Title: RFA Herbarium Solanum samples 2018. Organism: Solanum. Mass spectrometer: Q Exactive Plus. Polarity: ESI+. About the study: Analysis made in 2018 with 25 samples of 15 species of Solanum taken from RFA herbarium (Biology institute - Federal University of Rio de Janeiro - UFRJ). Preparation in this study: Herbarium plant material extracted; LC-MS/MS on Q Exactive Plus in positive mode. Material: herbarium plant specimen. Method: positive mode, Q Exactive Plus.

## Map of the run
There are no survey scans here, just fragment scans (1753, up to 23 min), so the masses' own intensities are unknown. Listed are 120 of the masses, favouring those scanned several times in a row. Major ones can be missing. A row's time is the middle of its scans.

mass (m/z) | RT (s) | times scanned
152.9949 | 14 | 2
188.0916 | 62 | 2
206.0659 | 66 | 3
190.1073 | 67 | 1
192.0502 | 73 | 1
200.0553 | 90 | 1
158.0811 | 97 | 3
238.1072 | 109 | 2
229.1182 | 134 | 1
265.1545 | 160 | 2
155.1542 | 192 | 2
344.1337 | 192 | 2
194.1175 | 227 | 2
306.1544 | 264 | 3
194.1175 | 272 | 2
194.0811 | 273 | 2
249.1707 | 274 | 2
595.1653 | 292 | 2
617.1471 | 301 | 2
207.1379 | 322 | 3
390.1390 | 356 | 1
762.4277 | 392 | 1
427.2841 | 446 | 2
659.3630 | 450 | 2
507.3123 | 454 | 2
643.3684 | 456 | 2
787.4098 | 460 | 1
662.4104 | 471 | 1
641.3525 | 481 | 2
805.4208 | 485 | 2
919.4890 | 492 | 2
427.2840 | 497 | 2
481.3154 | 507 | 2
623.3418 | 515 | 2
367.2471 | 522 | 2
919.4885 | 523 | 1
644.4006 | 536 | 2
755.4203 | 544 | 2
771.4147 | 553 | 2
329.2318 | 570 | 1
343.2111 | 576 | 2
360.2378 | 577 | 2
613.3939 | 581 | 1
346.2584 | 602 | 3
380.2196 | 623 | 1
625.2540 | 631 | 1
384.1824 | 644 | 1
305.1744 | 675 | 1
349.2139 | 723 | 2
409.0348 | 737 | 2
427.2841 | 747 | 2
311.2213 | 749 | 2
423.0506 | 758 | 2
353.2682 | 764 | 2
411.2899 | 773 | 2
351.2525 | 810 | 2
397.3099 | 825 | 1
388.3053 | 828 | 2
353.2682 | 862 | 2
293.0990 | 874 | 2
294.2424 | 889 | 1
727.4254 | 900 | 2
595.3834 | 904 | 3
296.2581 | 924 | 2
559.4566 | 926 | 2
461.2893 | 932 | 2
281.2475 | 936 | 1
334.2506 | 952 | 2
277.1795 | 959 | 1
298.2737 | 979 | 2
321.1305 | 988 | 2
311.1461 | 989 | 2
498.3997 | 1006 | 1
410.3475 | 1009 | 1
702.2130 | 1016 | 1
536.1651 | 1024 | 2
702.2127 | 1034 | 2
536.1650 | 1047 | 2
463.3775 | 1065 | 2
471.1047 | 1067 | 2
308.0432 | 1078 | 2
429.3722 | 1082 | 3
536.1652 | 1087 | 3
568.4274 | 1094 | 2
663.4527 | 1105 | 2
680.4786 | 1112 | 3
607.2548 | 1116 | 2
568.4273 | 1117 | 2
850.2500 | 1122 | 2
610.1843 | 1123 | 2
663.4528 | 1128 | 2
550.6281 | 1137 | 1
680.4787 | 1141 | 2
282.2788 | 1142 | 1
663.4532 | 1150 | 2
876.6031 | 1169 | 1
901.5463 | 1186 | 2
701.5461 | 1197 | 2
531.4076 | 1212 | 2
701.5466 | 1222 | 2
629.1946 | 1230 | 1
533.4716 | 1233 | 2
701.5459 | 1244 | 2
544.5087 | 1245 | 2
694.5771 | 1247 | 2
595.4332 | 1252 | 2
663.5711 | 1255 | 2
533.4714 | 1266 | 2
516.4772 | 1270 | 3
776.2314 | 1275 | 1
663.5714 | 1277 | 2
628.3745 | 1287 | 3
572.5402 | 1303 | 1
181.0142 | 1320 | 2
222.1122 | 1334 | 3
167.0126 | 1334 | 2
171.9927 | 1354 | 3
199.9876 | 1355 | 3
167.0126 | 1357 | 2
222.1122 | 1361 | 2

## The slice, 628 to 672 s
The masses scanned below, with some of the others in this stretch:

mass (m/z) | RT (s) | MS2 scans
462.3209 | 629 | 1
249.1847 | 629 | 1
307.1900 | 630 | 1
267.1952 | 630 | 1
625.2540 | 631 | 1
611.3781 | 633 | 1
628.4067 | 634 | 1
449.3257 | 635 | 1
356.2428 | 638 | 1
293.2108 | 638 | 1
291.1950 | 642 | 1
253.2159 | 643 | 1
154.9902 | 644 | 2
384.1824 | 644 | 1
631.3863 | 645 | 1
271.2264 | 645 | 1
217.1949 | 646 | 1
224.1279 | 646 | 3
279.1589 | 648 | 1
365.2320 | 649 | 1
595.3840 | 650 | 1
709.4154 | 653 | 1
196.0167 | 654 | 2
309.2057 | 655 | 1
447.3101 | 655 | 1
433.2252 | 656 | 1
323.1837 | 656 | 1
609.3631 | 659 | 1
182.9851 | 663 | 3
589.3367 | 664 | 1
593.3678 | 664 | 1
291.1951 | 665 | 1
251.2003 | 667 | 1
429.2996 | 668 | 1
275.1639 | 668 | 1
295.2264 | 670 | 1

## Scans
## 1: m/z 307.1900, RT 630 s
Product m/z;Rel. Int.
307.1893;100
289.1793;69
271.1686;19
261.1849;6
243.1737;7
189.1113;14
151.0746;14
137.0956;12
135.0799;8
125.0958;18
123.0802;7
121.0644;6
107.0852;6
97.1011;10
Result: Tentatively the lipid FA 18:5;O2 (C18H26O4, [M+H]+). Confidence 0.56.
Fragment ions:
  97.1011 C7H13+
  107.0852 C8H11+
  121.0644 C8H9O+
  123.0802 C8H11O+
  125.0958 C8H13O+
  135.0799 C9H11O+
  137.0956 C9H13O+
  151.0746 C9H11O2+
  189.1113 C9H17O4+
  243.1737 C17H23O+ loss of CH2O2 + H2O
  261.1849 C17H25O2+ loss of CH2O2
  271.1686 C18H23O2+ loss of 2 H2O
  289.1793 C18H25O3+ loss of H2O
  307.1893 C18H27O4+ precursor

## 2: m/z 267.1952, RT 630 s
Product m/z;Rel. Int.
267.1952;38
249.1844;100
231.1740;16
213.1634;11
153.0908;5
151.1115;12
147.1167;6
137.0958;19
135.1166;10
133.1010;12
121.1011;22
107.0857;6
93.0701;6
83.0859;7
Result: Level 3: related to FA 18:2;O, with -C2H6 (-30.0470 Da). Likely C16H26O3, observed as [M+H]+. The link is tentative.
Fragment ions:
  83.0859 C6H11+
  93.0701 C7H9+
  107.0857 C8H11+
  121.1011 C9H13+
  133.1010 C10H13+
  135.1166 C10H15+
  137.0958 C9H13O+
  147.1167 C11H15+
  151.1115 C10H15O+
  213.1634 C16H21+ loss of 3 H2O
  231.1740 C16H23O+ loss of 2 H2O
  249.1844 C16H25O2+ loss of H2O
  267.1952 C16H27O3+ precursor

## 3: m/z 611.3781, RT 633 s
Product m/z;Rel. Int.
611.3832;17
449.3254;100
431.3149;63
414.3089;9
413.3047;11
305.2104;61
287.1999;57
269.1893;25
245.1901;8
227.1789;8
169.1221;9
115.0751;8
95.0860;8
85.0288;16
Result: Composition C33H55O10+; not identified further. Confidence 1.00. Class: Steroids and steroid derivatives.
Fragment ions:
  85.0288 C4H5O2+
  95.0860 C7H11+
  115.0751 C6H11O2+
  169.1221 C10H17O2+
  227.1789 C17H23+
  245.1901 C17H25O+
  269.1893 C19H25O+
  287.1999 C19H27O2+
  305.2104 C19H29O3+
  413.3047 C27H41O3+
  431.3149 C27H43O4+
  449.3254 C27H45O5+
  611.3832 C33H55O10+ precursor

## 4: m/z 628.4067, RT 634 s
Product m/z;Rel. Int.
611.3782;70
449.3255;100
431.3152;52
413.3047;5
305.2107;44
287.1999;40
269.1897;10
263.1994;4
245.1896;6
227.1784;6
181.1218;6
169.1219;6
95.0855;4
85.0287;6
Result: Fragments with one fitting formula: 169.1219 C10H17O2+, 85.0287 C4H5O2+.

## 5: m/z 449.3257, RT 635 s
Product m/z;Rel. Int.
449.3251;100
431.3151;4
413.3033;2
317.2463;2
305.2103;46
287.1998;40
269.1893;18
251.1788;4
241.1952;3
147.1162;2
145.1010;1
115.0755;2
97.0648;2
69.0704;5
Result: Composition C27H45O5+; not identified further. Confidence 0.99.
Fragment ions:
  69.0704 C5H9+
  115.0755 C6H11O2+
  241.1952 C18H25+
  287.1998 C19H27O2+
  305.2103 C19H29O3+
  431.3151 C27H43O4+ loss of H2O
  449.3251 C27H45O5+ precursor

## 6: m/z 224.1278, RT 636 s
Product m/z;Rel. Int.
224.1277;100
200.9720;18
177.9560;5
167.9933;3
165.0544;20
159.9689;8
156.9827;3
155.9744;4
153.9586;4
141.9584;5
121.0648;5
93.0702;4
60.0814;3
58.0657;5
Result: Ion formula probably C12H18NO3+.

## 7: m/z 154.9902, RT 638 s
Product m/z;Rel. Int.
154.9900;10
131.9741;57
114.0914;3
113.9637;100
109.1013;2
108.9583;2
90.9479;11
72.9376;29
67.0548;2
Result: Likely inorganic or metal-containing ion. Confidence 0.80.

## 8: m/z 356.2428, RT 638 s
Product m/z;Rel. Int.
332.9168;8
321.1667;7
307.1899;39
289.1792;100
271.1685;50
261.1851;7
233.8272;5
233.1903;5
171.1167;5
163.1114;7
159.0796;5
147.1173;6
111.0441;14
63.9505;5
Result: Likely formula C19H30O5 ([M+NH4]+, ion C19H34NO5+). Confidence 0.96.
Fragment ions:
  111.0441 C6H7O2+
  147.1173 C11H15+
  159.0796 C11H11O+
  163.1114 C11H15O+
  171.1167 C13H15+
  233.1903 C16H25O+
  261.1851 C17H25O2+
  271.1685 C18H23O2+
  289.1792 C18H25O3+
  307.1899 C18H27O4+

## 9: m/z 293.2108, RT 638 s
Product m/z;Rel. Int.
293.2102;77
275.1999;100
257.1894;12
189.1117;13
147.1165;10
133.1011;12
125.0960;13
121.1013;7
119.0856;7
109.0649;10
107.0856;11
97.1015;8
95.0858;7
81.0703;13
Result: Composition C18H29O3+; not identified further. Confidence 0.99.
Fragment ions:
  81.0703 C6H9+
  95.0858 C7H11+
  97.1015 C7H13+
  107.0856 C8H11+
  109.0649 C7H9O+
  119.0856 C9H11+
  121.1013 C9H13+
  125.0960 C8H13O+
  133.1011 C10H13+
  147.1165 C11H15+
  257.1894 C18H25O+ loss of 2 H2O
  275.1999 C18H27O2+ loss of H2O
  293.2102 C18H29O3+ precursor

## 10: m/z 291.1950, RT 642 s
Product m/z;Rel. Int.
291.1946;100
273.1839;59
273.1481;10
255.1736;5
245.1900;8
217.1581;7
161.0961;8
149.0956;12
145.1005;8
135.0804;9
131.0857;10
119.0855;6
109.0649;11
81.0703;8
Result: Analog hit: FA 18:2;O3 | [M+H-2H2O]+ | delta -2.0157 | -H2. Ion formula C18H27O3+. The formula is firmer than the structure.
Fragment ions:
  81.0703 C6H9+
  109.0649 C7H9O+
  119.0855 C9H11+
  131.0857 C10H11+
  135.0804 C9H11O+
  145.1005 C11H13+
  149.0956 C10H13O+
  161.0961 C11H13O+
  245.1900 C17H25O+ loss of CH2O2
  255.1736 C18H23O+ loss of 2 H2O
  273.1839 C18H25O2+ loss of H2O
  291.1946 C18H27O3+ precursor

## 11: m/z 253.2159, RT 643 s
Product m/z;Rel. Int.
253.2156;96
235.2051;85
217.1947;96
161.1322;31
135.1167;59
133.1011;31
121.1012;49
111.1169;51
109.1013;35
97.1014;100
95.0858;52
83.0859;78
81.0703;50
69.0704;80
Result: Composition C16H29O2+; not identified further. Confidence 1.00.
Fragment ions:
  69.0704 C5H9+
  81.0703 C6H9+
  83.0859 C6H11+
  95.0858 C7H11+
  97.1014 C7H13+
  109.1013 C8H13+
  111.1169 C8H15+
  121.1012 C9H13+
  133.1011 C10H13+
  135.1167 C10H15+
  217.1947 C16H25+ loss of 2 H2O
  235.2051 C16H27O+ loss of H2O
  253.2156 C16H29O2+ precursor

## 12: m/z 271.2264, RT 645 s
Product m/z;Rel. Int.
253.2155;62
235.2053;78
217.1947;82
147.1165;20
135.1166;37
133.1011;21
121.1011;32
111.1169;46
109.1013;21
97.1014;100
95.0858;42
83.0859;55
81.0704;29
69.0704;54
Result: Level 3: related to the [M+H]+ ion of 16-hydroxypalmitic acid, O=C(O)CCCCCCCCCCCCCCCO, with -H2 (-2.0157 Da). Ion C16H31O3+, neutral C16H30O3. Suggests two fewer hydrogens (one more ring or double bond). The formula is firmer than the structure.
Fragment ions:
  69.0704 C5H9+
  81.0704 C6H9+
  83.0859 C6H11+
  95.0858 C7H11+
  97.1014 C7H13+
  109.1013 C8H13+
  111.1169 C8H15+
  121.1011 C9H13+
  133.1011 C10H13+
  135.1166 C10H15+
  147.1165 C11H15+
  217.1947 C16H25+ loss of 3 H2O
  235.2053 C16H27O+ loss of 2 H2O
  253.2155 C16H29O2+ loss of H2O

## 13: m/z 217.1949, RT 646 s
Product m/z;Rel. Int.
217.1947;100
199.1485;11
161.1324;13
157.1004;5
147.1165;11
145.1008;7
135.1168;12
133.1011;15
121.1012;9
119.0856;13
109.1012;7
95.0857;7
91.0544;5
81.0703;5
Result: Composition C16H25+; not identified further. Confidence 1.00.
Fragment ions:
  81.0703 C6H9+
  91.0544 C7H7+
  95.0857 C7H11+
  109.1012 C8H13+
  119.0856 C9H11+ loss of C7H14
  121.1012 C9H13+ loss of C7H12
  133.1011 C10H13+ loss of C6H12
  135.1168 C10H15+ loss of C6H10
  145.1008 C11H13+ loss of C5H12
  147.1165 C11H15+ loss of C5H10
  161.1324 C12H17+ loss of C4H8
  217.1947 C16H25+ precursor

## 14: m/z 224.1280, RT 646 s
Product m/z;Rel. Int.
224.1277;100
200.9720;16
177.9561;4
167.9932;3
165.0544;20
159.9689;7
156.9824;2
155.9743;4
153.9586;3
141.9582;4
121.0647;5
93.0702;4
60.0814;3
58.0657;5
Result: Ion formula probably C12H18NO3+.

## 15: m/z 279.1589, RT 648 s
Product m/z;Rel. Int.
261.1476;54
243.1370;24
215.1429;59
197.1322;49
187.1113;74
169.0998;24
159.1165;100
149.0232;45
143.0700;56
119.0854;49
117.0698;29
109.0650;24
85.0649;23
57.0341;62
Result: Likely formula C16H22O4 ([M+H]+, ion C16H23O4+). Confidence 0.82.
Fragment ions:
  57.0341 C3H5O+
  85.0649 C5H9O+
  109.0650 C7H9O+
  117.0698 C9H9+
  119.0854 C9H11+
  143.0700 C7H11O3+
  149.0232 C8H5O3+
  159.1165 C12H15+
  187.1113 C13H15O+ loss of C3H8O3
  197.1322 C15H17+
  215.1429 C15H19O+ loss of CH2O2 + H2O
  243.1370 C16H19O2+ loss of 2 H2O
  261.1476 C16H21O3+ loss of H2O

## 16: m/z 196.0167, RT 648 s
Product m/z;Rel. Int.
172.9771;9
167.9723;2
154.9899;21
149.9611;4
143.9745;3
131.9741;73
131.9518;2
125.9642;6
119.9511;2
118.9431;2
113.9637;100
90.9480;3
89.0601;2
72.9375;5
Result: Likely inorganic or metal-containing ion. Confidence 0.80.

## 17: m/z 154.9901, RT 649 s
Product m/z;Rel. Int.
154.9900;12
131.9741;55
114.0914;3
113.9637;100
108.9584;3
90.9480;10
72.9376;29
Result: Likely inorganic or metal-containing ion. Confidence 0.80.

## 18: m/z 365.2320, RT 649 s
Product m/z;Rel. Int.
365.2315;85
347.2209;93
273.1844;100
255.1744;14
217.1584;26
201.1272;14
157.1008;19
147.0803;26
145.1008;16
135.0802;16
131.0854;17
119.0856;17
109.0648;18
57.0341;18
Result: Composition C21H33O5+; not identified further. Confidence 1.00.
Fragment ions:
  57.0341 C3H5O+
  109.0648 C7H9O+
  119.0856 C9H11+
  131.0854 C10H11+
  135.0802 C9H11O+
  145.1008 C11H13+
  147.0803 C10H11O+
  157.1008 C12H13+
  201.1272 C14H17O+
  217.1584 C15H21O+
  255.1744 C18H23O+
  273.1844 C18H25O2+ loss of C3H8O3
  347.2209 C21H31O4+ loss of H2O
  365.2315 C21H33O5+ precursor

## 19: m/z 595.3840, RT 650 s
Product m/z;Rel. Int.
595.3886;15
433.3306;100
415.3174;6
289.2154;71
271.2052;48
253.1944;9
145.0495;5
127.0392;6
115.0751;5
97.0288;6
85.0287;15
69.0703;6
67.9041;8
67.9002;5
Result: Likely formula C33H54O9 ([M+H]+, ion C33H55O9+). Confidence 0.90. Class: Steroids and steroid derivatives.
Fragment ions:
  69.0703 C5H9+
  85.0287 C4H5O2+
  97.0288 C5H5O2+
  115.0751 C6H11O2+
  127.0392 C6H7O3+
  145.0495 C6H9O4+
  253.1944 C19H25+
  271.2052 C19H27O+
  289.2154 C19H29O2+
  433.3306 C27H45O4+
  595.3886 C33H55O9+ precursor

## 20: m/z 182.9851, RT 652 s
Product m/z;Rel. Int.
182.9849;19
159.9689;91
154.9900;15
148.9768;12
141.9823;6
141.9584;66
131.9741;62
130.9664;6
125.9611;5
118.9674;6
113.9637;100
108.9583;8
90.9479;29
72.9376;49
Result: Likely inorganic or metal-containing ion. Confidence 0.80.

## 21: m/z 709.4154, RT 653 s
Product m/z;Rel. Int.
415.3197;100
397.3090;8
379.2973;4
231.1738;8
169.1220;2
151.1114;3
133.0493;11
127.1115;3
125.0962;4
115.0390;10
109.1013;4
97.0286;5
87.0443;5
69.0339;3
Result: Likely formula C38H60O12 ([M+H]+, ion C38H61O12+). Confidence 0.70.
Fragment ions:
  87.0443 C4H7O2+
  97.0286 C5H5O2+
  109.1013 C8H13+
  115.0390 C5H7O3+
  125.0962 C8H13O+
  133.0493 C5H9O4+
  231.1738 C16H23O+
  397.3090 C27H41O2+
  415.3197 C27H43O3+
Possible structures for C38H60O12 [M+H]+ (probability):
  CC1CCC2(OC1)OC1CC3C4CC=C5CC(OC6OC(COC7OCC(O)(CO)C7O)C(O)C(O)C6O)CCC5(C)C4CCC3(C)C1C2C (in silico) 0.07
  CC1CCC2(OC1)OC1CC3C4CC=C5CC(OC6OC(CO)C(O)C(O)C6OC6OCC(O)C(O)C6O)CCC5(C)C4CCC3(C)C1C2C 0.04
  CC1CCC2(OC1)OC1CC3C4CC=C5CC(OC6OC(CO)C(OC7OCC(O)(CO)C7O)C(O)C6O)CCC5(C)C4CCC3(C)C1C2C 0.03
  none of these 0.86

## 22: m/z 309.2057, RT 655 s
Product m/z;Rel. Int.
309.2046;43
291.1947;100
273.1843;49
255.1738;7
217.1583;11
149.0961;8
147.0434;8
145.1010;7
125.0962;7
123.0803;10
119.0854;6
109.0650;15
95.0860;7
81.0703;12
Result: Composition C18H29O4+; not identified further. Confidence 1.00.
Fragment ions:
  81.0703 C6H9+
  95.0860 C7H11+
  109.0650 C7H9O+
  119.0854 C9H11+
  123.0803 C8H11O+
  125.0962 C8H13O+
  145.1010 C11H13+
  147.0434 C9H7O2+
  149.0961 C10H13O+
  217.1583 C15H21O+ loss of C3H8O3
  255.1738 C18H23O+ loss of 3 H2O
  273.1843 C18H25O2+ loss of 2 H2O
  291.1947 C18H27O3+ loss of H2O
  309.2046 C18H29O4+ precursor

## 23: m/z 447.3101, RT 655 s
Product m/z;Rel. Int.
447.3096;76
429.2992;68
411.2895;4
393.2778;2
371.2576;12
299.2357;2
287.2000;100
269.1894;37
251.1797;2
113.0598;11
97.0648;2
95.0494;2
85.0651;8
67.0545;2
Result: Composition C27H43O5+; not identified further. Confidence 1.00.
Fragment ions:
  85.0651 C5H9O+
  113.0598 C6H9O2+
  269.1894 C19H25O+
  287.2000 C19H27O2+
  371.2576 C24H35O3+ loss of C3H8O2
  429.2992 C27H41O4+ loss of H2O
  447.3096 C27H43O5+ precursor

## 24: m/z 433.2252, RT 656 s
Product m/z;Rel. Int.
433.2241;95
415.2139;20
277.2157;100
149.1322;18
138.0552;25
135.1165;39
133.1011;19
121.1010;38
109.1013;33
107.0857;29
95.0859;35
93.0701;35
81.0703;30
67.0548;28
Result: Formula candidates: C24H34ClN2O3+, score 0.41. Precursor loses H2O to 415.2139. Fragments with one fitting formula: 149.1322 C11H17+, 138.0552 C7H8NO2+, 135.1165 C10H15+, 133.1011 C10H13+, 121.1010 C9H13+, 109.1013 C8H13+, 107.0857 C8H11+, 95.0859 C7H11+, 93.0701 C7H9+, 81.0703 C6H9+.

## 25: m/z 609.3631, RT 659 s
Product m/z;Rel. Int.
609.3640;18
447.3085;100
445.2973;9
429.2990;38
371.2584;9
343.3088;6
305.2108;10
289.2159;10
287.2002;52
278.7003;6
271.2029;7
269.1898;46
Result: Likely formula C33H52O10 ([M+H]+, ion C33H53O10+). Confidence 0.84. Class: Steroids and steroid derivatives.
Fragment ions:
  269.1898 C19H25O+
  287.2002 C19H27O2+
  289.2159 C19H29O2+
  305.2108 C19H29O3+
  371.2584 C24H35O3+
  429.2990 C27H41O4+
  609.3640 C33H53O10+ precursor

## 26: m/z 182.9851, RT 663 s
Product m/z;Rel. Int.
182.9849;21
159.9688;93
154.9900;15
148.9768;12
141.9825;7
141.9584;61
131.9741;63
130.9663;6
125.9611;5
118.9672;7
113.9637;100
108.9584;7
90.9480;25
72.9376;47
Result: Likely inorganic or metal-containing ion. Confidence 0.80.

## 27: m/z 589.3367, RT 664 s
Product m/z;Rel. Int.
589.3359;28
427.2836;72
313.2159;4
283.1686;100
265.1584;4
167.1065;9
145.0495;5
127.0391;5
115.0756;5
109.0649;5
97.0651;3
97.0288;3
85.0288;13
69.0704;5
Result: Likely formula C33H48O9 ([M+H]+, ion C33H49O9+). Confidence 0.83.
Fragment ions:
  69.0704 C5H9+
  85.0288 C4H5O2+
  109.0649 C7H9O+
  115.0756 C6H11O2+
  127.0391 C6H7O3+
  145.0495 C6H9O4+
  167.1065 C10H15O2+
  283.1686 C19H23O2+
  313.2159 C21H29O2+
  427.2836 C27H39O4+
  589.3359 C33H49O9+ precursor

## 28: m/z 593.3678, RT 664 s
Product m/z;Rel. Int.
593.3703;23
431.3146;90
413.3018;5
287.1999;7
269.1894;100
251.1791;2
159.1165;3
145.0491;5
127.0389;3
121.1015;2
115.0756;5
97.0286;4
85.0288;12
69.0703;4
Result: Likely formula C33H52O9 ([M+H]+, ion C33H53O9+). Confidence 0.70. Class: Steroids and steroid derivatives.
Fragment ions:
  85.0288 C4H5O2+
  97.0286 C5H5O2+
  115.0756 C6H11O2+
  145.0491 C6H9O4+
  269.1894 C19H25O+
  287.1999 C19H27O2+
  431.3146 C27H43O4+
  593.3703 C33H53O9+ precursor

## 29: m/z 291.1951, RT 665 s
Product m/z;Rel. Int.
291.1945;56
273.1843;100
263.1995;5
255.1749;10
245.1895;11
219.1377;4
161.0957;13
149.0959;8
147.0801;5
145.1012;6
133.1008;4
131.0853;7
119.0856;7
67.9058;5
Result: Composition C18H27O3+; not identified further. Confidence 1.00.
Fragment ions:
  119.0856 C9H11+
  131.0853 C10H11+
  133.1008 C10H13+
  145.1012 C11H13+
  147.0801 C10H11O+
  149.0959 C10H13O+
  161.0957 C11H13O+
  219.1377 C14H19O2+ loss of C4H8O
  245.1895 C17H25O+ loss of CH2O2
  255.1749 C18H23O+ loss of 2 H2O
  263.1995 C17H27O2+ loss of CO
  273.1843 C18H25O2+ loss of H2O
  291.1945 C18H27O3+ precursor

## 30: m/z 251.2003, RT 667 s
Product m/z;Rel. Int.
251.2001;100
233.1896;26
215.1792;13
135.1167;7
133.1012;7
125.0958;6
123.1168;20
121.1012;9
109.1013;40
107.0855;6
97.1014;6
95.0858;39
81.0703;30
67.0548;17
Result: Composition C16H27O2+; not identified further. Confidence 1.00. Class: Fatty Acyls.
Fragment ions:
  67.0548 C5H7+
  81.0703 C6H9+
  95.0858 C7H11+
  97.1014 C7H13+
  107.0855 C8H11+
  109.1013 C8H13+
  121.1012 C9H13+
  123.1168 C9H15+
  125.0958 C8H13O+
  133.1012 C10H13+
  135.1167 C10H15+
  215.1792 C16H23+ loss of 2 H2O
  233.1896 C16H25O+ loss of H2O
  251.2001 C16H27O2+ precursor

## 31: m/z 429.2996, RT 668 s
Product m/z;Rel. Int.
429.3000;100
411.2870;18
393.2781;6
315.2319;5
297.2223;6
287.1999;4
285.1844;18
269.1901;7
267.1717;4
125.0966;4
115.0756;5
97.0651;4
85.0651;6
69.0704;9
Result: Likely formula C27H40O4 ([M+H]+, ion C27H41O4+). Confidence 0.81.
Fragment ions:
  69.0704 C5H9+
  85.0651 C5H9O+
  97.0651 C6H9O+
  115.0756 C6H11O2+
  125.0966 C8H13O+
  269.1901 C19H25O+
  285.1844 C19H25O2+
  287.1999 C19H27O2+
  315.2319 C21H31O2+
  393.2781 C27H37O2+ loss of 2 H2O
  429.3000 C27H41O4+ precursor

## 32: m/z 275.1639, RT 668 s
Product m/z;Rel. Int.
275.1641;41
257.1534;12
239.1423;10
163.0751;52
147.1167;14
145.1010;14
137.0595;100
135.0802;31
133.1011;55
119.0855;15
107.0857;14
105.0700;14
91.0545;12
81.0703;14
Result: Composition C17H23O3+; not identified further. Confidence 1.00.
Fragment ions:
  81.0703 C6H9+
  91.0545 C7H7+
  105.0700 C8H9+
  107.0857 C8H11+
  119.0855 C9H11+
  133.1011 C10H13+
  135.0802 C9H11O+
  137.0595 C8H9O2+
  145.1010 C11H13+
  147.1167 C11H15+
  163.0751 C10H11O2+
  239.1423 C17H19O+ loss of 2 H2O
  257.1534 C17H21O2+ loss of H2O
  275.1641 C17H23O3+ precursor

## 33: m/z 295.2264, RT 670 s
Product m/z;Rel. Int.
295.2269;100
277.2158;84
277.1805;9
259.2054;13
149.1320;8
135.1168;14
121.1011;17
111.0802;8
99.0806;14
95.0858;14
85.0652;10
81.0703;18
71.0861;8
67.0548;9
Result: Composition C18H31O3+; not identified further. Confidence 1.00.
Fragment ions:
  67.0548 C5H7+
  71.0861 C5H11+
  81.0703 C6H9+
  85.0652 C5H9O+
  95.0858 C7H11+
  99.0806 C6H11O+
  111.0802 C7H11O+
  121.1011 C9H13+
  135.1168 C10H15+
  149.1320 C11H17+
  259.2054 C18H27O+ loss of 2 H2O
  277.2158 C18H29O2+ loss of H2O
  295.2269 C18H31O3+ precursor

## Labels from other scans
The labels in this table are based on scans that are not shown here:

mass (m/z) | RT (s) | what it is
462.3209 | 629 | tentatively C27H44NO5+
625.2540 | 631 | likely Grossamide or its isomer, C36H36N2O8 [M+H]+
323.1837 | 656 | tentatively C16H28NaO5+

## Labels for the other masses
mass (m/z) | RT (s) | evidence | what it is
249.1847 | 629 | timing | probably [M+H-H2O]+ of the molecule that gives 267.1952 (C16H26O3)
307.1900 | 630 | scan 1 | tentatively FA 18:5;O2, C18H26O4 [M+H]+
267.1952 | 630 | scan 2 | probably C16H26O3 [M+H]+
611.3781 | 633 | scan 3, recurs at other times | C33H55O10+ (perhaps background, or a peak's tail)
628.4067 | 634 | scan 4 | unlabelled
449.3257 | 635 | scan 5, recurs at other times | C27H45O5+ (perhaps background, or a peak's tail)
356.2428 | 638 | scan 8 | probably C19H30O5 [M+NH4]+
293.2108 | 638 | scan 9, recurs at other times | C18H29O3+ (perhaps background, or a peak's tail)
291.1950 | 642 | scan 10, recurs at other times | C18H27O3+ (perhaps background, or a peak's tail)
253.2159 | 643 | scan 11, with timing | probably [M+H-H2O]+ of the molecule that gives 271.2264 (C16H30O3)
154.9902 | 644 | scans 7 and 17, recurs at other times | probably an inorganic or metal-containing ion (perhaps background, or a peak's tail)
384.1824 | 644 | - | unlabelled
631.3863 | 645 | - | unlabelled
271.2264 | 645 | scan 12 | probably C16H30O3 [M+H]+
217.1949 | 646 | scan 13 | C16H25+
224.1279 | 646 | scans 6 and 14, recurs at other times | tentatively C12H18NO3+ (perhaps background, or a peak's tail)
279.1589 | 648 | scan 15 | probably C16H22O4 [M+H]+
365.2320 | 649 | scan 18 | C21H33O5+
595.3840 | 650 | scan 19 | probably C33H54O9 [M+H]+
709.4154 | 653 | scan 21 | probably C38H60O12 [M+H]+
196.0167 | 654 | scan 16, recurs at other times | probably an inorganic or metal-containing ion (perhaps background, or a peak's tail)
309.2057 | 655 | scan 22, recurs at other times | C18H29O4+ (perhaps background, or a peak's tail)
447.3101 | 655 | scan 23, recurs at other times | C27H43O5+ (perhaps background, or a peak's tail)
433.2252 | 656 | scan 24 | unlabelled
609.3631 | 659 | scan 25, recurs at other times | probably C33H52O10 [M+H]+ (perhaps background, or a peak's tail)
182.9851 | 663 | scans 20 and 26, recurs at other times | probably an inorganic or metal-containing ion (perhaps background, or a peak's tail)
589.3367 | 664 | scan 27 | probably C33H48O9 [M+H]+
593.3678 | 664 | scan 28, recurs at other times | probably C33H52O9 [M+H]+ (perhaps background, or a peak's tail)
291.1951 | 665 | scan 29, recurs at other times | C18H27O3+ (perhaps background, or a peak's tail)
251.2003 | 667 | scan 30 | C16H27O2+
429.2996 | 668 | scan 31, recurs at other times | probably C27H40O4 [M+H]+ (perhaps background, or a peak's tail)
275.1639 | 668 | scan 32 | C17H23O3+
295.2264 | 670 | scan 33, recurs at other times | C18H31O3+ (perhaps background, or a peak's tail)

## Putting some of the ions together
- At 630 s, 2 masses probably come from one molecule, C16H26O3: 267.1952 [M+H]+ and 249.1847 [M+H-H2O]+.
- At 645 s, 2 masses probably come from one molecule, C16H30O3: 271.2264 [M+H]+ and 253.2159 [M+H-H2O]+.